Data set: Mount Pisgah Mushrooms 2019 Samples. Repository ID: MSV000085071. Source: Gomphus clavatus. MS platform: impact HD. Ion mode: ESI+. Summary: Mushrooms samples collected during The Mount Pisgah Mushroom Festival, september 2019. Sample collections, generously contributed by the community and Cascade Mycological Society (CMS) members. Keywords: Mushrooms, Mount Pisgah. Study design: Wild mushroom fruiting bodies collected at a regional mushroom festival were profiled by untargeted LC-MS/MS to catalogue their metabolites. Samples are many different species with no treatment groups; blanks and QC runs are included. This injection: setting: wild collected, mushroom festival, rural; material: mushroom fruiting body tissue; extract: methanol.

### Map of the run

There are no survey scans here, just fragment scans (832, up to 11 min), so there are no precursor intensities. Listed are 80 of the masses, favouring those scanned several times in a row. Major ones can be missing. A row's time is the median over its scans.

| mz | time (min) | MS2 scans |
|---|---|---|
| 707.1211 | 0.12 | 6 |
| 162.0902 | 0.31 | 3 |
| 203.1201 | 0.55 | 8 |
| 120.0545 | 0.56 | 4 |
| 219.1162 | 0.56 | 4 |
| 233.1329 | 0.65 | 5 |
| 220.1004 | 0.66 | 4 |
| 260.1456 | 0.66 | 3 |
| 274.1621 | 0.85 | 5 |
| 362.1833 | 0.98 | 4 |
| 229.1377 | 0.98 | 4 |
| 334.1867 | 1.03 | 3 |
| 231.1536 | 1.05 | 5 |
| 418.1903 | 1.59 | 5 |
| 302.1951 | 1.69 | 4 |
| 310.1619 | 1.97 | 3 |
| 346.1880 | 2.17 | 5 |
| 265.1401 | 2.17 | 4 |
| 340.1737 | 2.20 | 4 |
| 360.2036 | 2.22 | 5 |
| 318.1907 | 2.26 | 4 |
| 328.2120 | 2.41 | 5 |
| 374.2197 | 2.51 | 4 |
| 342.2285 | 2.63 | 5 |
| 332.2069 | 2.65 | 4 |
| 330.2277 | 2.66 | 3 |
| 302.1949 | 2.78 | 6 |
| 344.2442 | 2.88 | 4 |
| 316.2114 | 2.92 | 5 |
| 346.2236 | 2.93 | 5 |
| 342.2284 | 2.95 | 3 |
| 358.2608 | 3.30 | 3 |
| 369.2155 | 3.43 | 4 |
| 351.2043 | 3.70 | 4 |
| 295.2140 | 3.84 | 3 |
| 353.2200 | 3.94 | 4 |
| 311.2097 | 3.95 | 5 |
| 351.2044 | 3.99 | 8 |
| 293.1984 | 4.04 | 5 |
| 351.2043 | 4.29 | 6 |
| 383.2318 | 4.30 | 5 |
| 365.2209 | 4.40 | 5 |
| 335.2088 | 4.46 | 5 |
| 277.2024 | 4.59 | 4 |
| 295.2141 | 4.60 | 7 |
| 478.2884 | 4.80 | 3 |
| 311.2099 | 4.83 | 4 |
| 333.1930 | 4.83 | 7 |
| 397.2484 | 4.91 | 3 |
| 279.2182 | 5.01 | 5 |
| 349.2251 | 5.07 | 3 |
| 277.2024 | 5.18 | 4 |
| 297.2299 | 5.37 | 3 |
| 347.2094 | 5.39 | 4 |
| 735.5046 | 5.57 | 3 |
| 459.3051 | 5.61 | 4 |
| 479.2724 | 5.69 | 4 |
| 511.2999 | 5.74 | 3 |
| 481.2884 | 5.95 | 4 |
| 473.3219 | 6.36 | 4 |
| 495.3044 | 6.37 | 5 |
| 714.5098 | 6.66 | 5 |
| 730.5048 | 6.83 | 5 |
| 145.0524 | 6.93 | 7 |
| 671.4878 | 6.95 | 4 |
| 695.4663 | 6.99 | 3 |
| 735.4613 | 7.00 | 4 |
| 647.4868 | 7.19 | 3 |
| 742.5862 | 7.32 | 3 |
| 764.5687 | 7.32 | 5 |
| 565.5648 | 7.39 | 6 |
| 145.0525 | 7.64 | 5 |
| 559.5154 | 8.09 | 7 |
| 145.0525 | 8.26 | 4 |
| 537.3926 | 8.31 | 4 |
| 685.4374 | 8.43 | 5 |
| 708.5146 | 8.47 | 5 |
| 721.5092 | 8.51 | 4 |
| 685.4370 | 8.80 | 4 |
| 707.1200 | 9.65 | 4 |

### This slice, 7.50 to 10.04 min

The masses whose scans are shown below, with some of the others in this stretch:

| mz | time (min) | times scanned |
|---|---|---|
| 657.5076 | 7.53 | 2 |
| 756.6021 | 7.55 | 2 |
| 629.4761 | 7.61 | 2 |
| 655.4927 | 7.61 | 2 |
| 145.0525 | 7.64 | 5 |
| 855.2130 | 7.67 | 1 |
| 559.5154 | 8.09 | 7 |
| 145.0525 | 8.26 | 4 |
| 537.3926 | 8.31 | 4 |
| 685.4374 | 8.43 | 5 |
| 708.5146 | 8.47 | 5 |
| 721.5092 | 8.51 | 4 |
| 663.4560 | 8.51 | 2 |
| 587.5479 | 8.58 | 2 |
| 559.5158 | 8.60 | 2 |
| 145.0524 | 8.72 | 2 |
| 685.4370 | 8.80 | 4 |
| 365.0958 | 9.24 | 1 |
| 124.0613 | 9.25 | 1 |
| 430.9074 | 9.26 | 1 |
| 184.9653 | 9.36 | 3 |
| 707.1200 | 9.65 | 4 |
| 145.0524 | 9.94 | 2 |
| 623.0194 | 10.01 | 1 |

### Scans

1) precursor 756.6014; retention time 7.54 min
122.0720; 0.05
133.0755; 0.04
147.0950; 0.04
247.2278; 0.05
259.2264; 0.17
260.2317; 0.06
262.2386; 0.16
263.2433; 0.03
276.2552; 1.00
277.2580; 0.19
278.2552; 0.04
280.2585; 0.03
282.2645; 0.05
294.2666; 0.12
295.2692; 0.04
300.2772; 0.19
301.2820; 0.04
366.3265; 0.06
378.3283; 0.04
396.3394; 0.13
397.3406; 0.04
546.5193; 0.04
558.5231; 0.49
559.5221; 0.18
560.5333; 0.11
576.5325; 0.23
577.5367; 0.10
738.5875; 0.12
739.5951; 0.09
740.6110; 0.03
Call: Best ion formula, uncertain: C43H82NO9+. A better scan would help confirm this. Confidence 0.80.
Peak assignments: 247.2278 C14H31O3+ | 259.2264 C15H31O3+ | 262.2386 C14H32NO3+ | 396.3394 C28H44O+• | 558.5231 C37H68NO2+ (C6H14O7 lost) | 559.5221 C41H67+ | 560.5333 C41H68+• | 576.5325 C37H70NO3+ (C6H12O6 lost) | 738.5875 C43H80NO8+ (H2O lost)

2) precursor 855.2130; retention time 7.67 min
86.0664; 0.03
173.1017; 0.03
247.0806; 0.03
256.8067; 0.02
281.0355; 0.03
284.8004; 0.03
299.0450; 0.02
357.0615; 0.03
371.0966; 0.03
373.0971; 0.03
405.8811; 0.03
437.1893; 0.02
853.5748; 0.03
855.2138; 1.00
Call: Best ion formula, uncertain: C42H40NaO18+. A better scan would help confirm this.

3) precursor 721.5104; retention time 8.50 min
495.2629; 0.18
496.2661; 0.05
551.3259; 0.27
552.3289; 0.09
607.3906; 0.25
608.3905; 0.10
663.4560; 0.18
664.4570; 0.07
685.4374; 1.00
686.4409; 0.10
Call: Best ion formula, uncertain: C44H70N2O4P+. This ion alone may not settle the call. Some main peaks are unassigned, so the spectrum may be mixed.

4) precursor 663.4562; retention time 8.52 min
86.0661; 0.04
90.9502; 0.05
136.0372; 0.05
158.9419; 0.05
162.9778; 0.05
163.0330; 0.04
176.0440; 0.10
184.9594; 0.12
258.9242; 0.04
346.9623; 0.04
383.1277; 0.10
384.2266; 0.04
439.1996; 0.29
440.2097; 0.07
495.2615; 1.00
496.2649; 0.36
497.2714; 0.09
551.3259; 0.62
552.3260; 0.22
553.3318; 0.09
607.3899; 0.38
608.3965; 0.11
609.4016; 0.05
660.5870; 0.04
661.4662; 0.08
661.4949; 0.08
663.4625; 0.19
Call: Best ion formula, uncertain: C42H64O4P+. This ion alone may not settle the call.

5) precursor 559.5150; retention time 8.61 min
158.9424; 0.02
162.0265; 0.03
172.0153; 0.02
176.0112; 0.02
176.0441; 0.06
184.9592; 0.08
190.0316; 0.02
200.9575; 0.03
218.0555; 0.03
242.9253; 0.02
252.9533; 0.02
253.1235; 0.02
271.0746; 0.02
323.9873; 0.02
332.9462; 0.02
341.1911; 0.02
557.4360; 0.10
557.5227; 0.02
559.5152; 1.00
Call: Likely inorganic or metal-containing ion. A better scan would help confirm this. Confidence 0.78.

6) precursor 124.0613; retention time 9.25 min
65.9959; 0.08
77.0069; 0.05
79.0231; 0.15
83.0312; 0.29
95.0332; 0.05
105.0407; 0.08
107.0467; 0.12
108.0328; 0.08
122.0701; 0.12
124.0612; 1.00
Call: Best ion formula, uncertain: C3H10NO4+. A better scan would help confirm this.

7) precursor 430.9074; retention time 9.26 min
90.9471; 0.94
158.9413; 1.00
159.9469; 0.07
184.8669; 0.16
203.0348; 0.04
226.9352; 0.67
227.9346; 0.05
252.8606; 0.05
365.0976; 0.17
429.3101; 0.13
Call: Likely inorganic or metal-containing ion. Confidence 0.80.

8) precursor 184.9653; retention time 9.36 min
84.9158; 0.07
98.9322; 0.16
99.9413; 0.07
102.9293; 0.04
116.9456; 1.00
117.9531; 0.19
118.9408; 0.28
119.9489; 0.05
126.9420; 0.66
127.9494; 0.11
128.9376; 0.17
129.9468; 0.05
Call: Likely inorganic or metal-containing ion. Confidence 0.80.

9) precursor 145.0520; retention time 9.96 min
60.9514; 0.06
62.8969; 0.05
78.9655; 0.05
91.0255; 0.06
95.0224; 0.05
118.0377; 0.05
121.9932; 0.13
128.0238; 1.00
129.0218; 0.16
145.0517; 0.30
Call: Ranked ion formulas (unconfirmed): C7H5N4+ 0.78. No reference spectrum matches.

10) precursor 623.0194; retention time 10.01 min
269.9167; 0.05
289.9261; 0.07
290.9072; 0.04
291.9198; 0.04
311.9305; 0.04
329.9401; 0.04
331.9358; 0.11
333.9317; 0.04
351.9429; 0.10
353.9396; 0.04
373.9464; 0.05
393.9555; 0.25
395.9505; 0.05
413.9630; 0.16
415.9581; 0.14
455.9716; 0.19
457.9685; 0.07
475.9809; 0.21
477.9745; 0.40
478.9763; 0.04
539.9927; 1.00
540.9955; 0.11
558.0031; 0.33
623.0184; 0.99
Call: Likely inorganic or metal-containing ion. A better scan would help confirm this. Confidence 0.67.

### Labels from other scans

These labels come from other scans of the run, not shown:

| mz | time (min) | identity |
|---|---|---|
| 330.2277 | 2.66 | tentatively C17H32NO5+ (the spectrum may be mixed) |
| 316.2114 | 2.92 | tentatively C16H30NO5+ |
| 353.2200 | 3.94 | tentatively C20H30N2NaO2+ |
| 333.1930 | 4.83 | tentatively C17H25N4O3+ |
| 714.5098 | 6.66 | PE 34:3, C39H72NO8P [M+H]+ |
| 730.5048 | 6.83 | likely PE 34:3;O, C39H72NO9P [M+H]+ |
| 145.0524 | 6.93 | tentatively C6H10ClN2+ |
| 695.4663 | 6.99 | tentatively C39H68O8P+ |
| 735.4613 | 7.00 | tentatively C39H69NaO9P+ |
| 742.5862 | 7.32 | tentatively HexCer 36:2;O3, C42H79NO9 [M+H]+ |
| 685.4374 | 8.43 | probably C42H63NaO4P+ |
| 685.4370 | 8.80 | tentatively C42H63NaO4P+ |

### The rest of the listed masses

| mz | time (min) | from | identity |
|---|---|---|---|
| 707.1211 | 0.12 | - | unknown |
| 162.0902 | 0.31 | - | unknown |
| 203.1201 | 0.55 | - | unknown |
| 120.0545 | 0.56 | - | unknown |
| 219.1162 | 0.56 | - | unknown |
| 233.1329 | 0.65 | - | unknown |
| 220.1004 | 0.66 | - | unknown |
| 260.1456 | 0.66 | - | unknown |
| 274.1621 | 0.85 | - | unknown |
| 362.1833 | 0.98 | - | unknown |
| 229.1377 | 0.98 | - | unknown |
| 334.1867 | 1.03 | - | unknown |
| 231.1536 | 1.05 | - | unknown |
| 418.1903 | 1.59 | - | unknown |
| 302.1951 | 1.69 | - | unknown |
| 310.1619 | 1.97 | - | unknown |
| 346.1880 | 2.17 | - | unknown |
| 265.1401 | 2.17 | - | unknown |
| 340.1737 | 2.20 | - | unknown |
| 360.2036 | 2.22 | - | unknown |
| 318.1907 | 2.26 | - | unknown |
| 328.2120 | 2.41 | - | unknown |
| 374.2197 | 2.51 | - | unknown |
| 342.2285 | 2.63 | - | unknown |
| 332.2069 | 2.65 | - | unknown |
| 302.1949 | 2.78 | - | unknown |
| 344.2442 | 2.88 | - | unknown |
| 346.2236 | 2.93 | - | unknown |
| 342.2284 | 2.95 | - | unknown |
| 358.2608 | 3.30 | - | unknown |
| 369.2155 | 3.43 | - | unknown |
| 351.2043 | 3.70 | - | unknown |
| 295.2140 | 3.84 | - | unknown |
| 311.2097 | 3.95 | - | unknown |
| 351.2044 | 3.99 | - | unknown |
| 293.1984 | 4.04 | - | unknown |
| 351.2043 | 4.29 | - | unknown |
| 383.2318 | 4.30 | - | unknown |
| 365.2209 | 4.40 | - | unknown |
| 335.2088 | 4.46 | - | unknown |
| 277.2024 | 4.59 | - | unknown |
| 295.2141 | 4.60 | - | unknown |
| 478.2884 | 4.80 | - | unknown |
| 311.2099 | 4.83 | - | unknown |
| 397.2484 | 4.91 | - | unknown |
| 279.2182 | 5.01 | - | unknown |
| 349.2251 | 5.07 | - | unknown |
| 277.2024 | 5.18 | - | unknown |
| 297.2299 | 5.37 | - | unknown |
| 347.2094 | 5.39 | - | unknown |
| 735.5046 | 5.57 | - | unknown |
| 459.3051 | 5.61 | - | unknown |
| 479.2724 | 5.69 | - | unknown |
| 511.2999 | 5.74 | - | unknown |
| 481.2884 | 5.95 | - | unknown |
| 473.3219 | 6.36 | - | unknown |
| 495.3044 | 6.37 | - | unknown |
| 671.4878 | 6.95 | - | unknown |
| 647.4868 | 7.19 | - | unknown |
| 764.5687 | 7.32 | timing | probably [M+Na]+ of the molecule that gives 742.5862 (tentatively HexCer 36:2;O3) |
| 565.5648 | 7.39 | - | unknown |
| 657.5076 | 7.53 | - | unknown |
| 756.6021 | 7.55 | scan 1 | tentatively C43H82NO9+ |
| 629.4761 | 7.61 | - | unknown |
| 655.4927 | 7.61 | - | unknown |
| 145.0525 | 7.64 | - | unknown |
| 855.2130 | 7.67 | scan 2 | tentatively C42H40NaO18+ |
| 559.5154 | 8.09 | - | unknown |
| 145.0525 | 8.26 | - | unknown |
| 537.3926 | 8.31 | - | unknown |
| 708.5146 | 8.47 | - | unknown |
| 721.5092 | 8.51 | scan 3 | tentatively C44H70N2O4P+ (the spectrum may be mixed) |
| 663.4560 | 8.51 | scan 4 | tentatively C42H64O4P+ |
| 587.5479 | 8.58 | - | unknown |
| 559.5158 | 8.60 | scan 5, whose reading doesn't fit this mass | unknown |
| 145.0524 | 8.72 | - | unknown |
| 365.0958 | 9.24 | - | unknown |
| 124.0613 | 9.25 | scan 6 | tentatively C3H10NO4+ |
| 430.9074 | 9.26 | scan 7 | probably an inorganic or metal-containing ion |
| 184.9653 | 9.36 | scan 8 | probably an inorganic or metal-containing ion |
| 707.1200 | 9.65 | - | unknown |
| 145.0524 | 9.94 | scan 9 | unknown |
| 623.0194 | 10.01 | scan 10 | probably an inorganic or metal-containing ion |

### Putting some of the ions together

- At 7.32 min, 2 masses probably come from one molecule, tentatively HexCer 36:2;O3 (C42H79NO9): 742.5862 [M+H]+ and 764.5687 [M+Na]+.